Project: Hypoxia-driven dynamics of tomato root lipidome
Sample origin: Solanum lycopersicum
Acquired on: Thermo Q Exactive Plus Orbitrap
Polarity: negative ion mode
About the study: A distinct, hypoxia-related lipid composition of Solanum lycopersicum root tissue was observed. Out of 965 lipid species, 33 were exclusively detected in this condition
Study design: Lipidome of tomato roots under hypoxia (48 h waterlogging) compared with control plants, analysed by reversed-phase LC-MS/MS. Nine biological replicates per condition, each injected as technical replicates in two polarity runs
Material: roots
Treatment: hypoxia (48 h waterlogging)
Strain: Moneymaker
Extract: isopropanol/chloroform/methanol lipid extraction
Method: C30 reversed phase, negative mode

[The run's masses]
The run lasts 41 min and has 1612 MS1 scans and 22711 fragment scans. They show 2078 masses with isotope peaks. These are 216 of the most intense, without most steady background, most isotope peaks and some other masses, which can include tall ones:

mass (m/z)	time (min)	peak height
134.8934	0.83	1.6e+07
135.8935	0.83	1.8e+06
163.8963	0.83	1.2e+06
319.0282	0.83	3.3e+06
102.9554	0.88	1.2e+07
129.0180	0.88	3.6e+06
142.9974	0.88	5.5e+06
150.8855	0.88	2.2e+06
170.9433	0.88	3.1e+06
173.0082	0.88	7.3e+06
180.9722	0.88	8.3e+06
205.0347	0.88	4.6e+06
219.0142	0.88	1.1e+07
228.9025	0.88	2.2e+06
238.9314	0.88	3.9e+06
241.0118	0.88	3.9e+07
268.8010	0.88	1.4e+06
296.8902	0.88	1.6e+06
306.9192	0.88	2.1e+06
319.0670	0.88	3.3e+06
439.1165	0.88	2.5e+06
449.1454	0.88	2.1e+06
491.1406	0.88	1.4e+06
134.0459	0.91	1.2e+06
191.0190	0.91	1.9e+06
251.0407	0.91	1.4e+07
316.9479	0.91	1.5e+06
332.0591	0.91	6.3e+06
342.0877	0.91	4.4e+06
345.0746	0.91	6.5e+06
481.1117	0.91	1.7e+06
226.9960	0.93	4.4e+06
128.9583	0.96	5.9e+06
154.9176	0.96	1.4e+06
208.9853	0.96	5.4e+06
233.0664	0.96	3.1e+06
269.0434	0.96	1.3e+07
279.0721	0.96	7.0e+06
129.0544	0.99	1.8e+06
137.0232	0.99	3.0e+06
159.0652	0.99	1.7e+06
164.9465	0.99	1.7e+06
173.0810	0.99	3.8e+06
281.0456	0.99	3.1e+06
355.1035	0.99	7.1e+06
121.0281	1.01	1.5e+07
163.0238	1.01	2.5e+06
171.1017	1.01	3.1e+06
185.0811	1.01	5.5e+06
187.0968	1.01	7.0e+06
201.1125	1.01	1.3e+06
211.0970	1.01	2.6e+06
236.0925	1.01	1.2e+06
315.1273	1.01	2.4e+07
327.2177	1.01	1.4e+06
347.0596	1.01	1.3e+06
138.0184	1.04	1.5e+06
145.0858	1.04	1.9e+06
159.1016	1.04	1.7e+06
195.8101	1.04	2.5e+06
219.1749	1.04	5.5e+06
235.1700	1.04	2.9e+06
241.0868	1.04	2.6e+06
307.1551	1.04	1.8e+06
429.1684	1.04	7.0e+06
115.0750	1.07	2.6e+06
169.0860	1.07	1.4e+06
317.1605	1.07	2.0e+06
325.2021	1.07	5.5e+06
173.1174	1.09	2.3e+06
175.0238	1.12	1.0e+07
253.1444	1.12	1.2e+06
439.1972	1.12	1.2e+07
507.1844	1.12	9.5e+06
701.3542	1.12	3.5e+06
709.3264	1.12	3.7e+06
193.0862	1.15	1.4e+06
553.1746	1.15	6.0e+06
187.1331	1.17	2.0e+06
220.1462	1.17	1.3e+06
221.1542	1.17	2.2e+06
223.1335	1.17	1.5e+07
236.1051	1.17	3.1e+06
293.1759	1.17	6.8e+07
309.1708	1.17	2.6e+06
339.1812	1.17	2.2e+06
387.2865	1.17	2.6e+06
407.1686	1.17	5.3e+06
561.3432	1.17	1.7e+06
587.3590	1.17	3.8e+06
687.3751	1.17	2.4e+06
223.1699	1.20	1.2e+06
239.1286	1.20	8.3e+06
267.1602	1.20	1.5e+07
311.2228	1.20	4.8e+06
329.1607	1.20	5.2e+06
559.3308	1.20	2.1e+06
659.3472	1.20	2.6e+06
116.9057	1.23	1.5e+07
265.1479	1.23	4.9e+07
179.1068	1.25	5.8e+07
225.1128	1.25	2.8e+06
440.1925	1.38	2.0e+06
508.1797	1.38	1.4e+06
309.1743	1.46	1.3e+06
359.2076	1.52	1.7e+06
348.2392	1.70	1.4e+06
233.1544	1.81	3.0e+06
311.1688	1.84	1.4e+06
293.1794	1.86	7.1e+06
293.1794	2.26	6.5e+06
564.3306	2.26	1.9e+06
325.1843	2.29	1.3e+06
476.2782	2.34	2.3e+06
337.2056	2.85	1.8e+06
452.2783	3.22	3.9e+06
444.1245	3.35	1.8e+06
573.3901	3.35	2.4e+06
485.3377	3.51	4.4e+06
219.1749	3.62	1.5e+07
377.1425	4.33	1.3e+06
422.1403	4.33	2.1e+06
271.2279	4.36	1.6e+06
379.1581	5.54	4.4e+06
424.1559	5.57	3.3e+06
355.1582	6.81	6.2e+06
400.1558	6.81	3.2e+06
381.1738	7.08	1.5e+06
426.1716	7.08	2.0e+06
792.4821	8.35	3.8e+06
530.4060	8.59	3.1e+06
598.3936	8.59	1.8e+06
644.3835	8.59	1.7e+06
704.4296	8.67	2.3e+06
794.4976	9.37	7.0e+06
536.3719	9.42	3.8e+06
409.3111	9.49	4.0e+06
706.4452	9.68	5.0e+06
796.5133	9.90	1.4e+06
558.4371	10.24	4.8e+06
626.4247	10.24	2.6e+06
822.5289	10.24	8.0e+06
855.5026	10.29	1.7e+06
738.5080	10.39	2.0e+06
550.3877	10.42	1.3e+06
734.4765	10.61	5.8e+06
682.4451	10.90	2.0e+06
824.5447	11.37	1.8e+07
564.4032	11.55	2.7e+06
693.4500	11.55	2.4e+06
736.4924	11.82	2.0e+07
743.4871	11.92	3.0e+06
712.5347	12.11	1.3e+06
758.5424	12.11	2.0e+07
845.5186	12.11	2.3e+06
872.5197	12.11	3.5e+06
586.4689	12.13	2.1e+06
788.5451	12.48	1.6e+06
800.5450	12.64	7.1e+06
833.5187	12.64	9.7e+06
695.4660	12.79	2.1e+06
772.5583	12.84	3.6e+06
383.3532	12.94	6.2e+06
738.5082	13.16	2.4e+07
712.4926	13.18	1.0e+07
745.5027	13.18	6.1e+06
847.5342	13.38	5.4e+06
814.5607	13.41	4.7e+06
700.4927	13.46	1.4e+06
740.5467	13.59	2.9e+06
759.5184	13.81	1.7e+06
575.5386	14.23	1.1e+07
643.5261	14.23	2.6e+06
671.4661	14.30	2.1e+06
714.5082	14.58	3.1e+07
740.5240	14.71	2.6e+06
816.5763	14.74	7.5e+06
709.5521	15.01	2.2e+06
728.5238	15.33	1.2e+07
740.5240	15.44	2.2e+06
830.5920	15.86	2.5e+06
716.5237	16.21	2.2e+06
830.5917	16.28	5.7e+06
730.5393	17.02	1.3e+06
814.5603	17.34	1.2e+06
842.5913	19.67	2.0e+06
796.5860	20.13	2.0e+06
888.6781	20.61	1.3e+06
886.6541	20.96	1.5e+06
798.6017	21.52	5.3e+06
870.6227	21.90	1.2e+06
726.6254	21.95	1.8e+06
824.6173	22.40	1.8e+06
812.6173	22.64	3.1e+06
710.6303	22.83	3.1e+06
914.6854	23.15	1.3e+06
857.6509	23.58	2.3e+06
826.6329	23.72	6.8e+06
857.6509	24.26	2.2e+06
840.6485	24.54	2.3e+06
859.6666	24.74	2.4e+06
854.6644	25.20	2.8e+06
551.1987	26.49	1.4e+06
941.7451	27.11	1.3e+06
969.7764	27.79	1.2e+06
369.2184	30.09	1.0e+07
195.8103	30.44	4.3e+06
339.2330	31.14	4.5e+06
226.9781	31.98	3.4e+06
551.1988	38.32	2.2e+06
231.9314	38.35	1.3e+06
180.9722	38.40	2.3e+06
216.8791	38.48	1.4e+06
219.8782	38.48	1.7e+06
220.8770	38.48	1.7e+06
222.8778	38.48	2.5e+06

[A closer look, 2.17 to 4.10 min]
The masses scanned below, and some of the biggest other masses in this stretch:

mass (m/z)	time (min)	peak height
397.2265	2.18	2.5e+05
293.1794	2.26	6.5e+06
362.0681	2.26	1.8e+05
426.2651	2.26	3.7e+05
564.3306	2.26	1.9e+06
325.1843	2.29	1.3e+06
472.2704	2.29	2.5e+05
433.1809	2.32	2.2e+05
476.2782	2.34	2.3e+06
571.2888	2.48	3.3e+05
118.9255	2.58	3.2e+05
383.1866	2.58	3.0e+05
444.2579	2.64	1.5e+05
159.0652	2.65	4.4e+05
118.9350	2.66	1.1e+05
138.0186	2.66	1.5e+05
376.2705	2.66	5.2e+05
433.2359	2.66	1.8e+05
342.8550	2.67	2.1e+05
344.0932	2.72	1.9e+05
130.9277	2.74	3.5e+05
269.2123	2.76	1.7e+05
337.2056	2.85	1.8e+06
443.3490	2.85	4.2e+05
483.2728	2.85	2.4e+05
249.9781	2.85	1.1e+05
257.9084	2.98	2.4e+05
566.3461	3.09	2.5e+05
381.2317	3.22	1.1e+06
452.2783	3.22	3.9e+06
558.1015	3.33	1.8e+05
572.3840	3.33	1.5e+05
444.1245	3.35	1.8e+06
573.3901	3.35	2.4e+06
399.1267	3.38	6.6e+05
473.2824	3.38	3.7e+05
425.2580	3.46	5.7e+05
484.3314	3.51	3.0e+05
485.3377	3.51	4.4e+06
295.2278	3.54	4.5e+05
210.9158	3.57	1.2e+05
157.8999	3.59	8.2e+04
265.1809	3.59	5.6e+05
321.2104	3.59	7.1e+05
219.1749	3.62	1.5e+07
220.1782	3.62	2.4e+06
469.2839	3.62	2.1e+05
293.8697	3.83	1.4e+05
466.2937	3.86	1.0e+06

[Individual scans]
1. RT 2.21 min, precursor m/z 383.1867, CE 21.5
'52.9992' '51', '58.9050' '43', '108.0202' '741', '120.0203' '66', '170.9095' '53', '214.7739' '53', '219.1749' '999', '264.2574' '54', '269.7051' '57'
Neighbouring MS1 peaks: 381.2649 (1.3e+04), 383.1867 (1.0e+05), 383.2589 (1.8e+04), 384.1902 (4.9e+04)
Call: Tentative composition C23H27O5-. Confidence 0.78.
Peaks: 219.1749 = C15H23O-

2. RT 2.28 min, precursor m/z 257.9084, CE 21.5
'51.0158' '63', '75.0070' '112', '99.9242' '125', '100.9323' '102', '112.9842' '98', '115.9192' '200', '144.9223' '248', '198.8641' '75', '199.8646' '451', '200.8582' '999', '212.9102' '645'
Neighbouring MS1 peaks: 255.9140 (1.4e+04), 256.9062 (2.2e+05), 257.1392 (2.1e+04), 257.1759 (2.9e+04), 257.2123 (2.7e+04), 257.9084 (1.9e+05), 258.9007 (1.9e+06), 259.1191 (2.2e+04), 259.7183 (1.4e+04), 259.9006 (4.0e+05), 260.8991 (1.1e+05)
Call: Likely inorganic or metal-containing ion. Confidence 0.80.

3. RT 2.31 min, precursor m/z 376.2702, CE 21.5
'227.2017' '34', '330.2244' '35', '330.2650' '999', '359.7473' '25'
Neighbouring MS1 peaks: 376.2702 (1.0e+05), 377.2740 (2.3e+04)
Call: Composition C19H38NO6-; not identified further. Confidence 1.00.
Peaks: 330.2650 = C18H36NO4-

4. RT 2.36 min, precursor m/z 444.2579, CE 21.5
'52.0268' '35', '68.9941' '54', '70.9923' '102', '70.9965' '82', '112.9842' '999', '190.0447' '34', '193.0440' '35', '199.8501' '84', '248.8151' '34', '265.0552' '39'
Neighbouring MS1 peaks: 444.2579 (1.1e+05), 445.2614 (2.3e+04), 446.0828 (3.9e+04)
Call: Tentative composition C20H39NNaO8-. This ion alone may not settle the call.

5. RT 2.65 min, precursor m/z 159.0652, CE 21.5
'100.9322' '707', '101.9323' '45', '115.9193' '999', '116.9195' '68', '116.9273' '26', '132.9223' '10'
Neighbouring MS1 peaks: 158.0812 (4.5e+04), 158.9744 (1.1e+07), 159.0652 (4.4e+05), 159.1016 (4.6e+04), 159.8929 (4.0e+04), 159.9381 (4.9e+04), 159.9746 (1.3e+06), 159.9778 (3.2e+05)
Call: Likely inorganic or metal-containing ion. Confidence 0.80. The spectrum may be mixed.

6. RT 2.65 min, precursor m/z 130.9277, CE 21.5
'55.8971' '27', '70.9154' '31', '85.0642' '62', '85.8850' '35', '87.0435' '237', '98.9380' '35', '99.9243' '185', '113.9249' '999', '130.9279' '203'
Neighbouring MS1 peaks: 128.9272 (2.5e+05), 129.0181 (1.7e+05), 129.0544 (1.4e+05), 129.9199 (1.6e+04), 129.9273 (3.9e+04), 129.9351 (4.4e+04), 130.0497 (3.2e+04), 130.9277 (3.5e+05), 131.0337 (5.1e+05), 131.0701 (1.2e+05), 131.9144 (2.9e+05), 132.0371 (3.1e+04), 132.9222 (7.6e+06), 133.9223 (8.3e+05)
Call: Likely inorganic or metal-containing ion. Confidence 0.80. The spectrum may be mixed.

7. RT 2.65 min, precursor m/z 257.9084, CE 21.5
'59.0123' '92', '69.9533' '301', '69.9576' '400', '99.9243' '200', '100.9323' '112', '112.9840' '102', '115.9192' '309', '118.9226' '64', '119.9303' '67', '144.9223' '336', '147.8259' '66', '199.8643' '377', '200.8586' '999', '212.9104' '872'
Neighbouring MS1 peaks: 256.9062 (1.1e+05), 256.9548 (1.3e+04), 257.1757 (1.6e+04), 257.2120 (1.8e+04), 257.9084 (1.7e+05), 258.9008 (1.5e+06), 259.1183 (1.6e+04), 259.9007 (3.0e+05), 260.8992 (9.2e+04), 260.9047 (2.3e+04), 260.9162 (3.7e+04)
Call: Likely inorganic or metal-containing ion. Confidence 0.80.

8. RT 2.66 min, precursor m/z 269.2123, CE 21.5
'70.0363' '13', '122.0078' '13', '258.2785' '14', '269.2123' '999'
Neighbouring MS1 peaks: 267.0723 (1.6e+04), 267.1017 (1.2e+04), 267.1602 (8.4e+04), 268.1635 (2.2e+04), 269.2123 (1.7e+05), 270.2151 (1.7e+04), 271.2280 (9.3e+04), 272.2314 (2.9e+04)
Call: Tentative composition C16H29O3-. This scan alone may not settle the call.

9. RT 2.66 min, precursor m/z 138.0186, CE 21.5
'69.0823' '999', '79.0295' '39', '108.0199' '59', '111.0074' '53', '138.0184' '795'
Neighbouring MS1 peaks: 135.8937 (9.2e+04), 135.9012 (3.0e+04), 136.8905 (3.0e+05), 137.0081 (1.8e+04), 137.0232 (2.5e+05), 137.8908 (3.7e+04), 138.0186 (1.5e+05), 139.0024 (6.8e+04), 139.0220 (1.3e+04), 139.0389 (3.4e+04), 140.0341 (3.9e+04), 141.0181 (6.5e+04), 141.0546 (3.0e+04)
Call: Likely inorganic or metal-containing ion. This scan alone may not settle the call. Confidence 0.78.

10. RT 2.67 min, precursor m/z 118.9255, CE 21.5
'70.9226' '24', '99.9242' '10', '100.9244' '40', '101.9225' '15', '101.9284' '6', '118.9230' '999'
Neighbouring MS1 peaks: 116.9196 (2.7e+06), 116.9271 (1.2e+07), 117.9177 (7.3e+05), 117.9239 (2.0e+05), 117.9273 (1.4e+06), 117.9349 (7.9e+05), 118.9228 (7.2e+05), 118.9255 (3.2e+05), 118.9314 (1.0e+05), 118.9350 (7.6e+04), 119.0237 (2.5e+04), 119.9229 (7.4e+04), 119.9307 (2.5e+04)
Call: Likely inorganic or metal-containing ion. Confidence 0.80.

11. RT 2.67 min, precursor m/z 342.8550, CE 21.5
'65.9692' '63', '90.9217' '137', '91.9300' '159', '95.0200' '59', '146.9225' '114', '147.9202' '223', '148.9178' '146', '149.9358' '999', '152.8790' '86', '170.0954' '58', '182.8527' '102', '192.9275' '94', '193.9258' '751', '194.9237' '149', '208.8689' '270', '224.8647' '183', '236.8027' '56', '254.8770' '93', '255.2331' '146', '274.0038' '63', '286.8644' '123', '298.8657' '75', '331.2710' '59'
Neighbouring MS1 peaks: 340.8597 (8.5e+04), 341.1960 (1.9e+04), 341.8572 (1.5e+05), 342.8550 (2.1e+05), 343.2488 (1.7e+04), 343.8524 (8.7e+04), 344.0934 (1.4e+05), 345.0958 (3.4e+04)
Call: Likely inorganic or metal-containing ion. Confidence 0.80.

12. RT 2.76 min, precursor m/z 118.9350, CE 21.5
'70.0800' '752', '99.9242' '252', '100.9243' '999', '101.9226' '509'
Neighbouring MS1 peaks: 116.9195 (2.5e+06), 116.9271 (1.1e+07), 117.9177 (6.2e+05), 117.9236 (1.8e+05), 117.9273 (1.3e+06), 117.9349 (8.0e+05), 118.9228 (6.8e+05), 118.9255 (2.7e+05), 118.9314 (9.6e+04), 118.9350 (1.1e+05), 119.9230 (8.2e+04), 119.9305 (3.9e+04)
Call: Likely inorganic or metal-containing ion. Confidence 0.80. The spectrum may be mixed.

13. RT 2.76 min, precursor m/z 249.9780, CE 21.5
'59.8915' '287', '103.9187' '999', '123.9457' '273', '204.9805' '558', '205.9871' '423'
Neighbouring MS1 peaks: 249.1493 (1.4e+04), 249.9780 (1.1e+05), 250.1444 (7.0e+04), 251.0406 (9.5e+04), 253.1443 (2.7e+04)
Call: Likely inorganic or metal-containing ion. Confidence 0.65.

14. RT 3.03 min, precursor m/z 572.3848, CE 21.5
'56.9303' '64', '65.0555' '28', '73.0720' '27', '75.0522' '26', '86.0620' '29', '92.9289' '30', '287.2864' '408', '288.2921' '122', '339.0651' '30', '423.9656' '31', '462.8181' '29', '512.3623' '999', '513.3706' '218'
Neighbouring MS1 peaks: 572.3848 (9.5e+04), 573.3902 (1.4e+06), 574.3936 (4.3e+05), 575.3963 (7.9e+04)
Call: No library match. No confident formula. Losses from the precursor: C2H4O2 to 512.3623.

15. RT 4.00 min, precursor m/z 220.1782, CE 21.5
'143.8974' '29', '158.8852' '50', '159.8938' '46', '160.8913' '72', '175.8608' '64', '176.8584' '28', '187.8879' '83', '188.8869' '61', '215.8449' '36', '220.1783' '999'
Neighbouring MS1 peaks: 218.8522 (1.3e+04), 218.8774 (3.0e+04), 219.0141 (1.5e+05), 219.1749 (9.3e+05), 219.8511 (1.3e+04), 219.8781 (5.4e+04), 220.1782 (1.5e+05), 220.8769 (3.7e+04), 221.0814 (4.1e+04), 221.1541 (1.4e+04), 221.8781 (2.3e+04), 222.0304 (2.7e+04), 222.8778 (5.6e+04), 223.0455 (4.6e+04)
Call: Likely inorganic or metal-containing ion. Confidence 0.80.

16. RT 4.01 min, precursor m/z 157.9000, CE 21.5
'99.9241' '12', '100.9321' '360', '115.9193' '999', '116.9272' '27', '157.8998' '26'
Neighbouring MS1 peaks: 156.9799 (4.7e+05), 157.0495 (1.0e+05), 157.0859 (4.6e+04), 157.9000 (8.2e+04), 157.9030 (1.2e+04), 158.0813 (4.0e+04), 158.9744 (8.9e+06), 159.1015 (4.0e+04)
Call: Likely inorganic or metal-containing ion. Confidence 0.80.

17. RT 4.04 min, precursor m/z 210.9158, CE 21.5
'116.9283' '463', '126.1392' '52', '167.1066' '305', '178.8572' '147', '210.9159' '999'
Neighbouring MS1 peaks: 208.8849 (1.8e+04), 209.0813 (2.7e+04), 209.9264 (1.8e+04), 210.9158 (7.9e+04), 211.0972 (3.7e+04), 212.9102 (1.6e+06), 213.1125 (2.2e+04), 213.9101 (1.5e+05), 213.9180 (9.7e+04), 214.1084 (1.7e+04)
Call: Likely inorganic or metal-containing ion. This scan alone may not settle the call. Confidence 0.78.

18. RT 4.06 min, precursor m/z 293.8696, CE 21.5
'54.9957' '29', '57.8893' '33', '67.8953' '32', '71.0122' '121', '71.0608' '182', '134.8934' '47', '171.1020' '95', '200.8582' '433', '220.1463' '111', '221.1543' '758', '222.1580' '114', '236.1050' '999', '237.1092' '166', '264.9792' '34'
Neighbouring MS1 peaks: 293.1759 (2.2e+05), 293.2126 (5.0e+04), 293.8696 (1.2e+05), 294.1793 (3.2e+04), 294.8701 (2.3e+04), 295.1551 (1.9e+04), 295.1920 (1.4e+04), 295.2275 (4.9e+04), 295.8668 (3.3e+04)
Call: Likely inorganic or metal-containing ion. This scan alone may not settle the call. Confidence 0.78. The spectrum may be mixed.

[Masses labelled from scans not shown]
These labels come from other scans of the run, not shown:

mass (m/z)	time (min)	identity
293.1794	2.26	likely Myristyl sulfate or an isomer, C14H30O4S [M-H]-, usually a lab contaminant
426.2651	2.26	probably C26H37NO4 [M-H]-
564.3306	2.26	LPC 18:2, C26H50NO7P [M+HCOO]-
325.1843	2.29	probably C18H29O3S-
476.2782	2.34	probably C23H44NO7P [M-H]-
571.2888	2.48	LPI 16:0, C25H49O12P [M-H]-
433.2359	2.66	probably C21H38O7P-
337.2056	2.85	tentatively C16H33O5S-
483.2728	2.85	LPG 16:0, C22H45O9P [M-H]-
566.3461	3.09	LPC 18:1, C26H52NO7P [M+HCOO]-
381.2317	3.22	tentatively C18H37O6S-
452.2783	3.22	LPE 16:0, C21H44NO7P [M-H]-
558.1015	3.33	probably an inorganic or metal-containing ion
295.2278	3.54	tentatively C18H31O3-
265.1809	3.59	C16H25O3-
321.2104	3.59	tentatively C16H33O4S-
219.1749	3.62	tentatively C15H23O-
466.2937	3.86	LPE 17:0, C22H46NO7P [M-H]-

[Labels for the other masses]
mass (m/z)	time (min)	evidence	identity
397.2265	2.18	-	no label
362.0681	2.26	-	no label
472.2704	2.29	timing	probably [M+HCOO]- of the molecule that gives 426.2651 (C26H37NO4)
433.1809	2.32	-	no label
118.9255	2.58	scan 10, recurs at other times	probably an inorganic or metal-containing ion (perhaps background, or a peak's tail)
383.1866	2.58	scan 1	tentatively C23H27O5-
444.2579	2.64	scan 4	tentatively C20H39NNaO8-
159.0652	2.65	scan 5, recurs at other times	probably an inorganic or metal-containing ion (perhaps background, or a peak's tail)
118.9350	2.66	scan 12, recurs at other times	probably an inorganic or metal-containing ion (perhaps background, or a peak's tail)
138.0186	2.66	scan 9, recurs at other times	probably an inorganic or metal-containing ion (perhaps background, or a peak's tail)
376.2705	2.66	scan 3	C19H38NO6-
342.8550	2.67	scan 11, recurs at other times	probably an inorganic or metal-containing ion (perhaps background, or a peak's tail)
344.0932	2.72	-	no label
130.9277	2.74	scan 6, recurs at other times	probably an inorganic or metal-containing ion (perhaps background, or a peak's tail)
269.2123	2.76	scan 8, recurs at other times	tentatively C16H29O3- (perhaps background, or a peak's tail)
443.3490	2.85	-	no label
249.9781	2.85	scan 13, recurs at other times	probably an inorganic or metal-containing ion (perhaps background, or a peak's tail)
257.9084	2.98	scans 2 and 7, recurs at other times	probably an inorganic or metal-containing ion (perhaps background, or a peak's tail)
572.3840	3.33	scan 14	no label
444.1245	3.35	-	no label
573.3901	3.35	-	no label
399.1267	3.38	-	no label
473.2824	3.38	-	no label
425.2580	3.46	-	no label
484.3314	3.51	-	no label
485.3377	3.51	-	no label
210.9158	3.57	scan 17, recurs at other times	probably an inorganic or metal-containing ion (perhaps background, or a peak's tail)
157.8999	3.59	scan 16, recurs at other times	probably an inorganic or metal-containing ion (perhaps background, or a peak's tail)
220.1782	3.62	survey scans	probably an isotope peak of 219.1749
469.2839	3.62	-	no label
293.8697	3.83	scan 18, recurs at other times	probably an inorganic or metal-containing ion (perhaps background, or a peak's tail)

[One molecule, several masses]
- At 2.26 min, 2 masses probably come from one molecule, C26H37NO4: 426.2651 [M-H]- and 472.2704 [M+HCOO]-.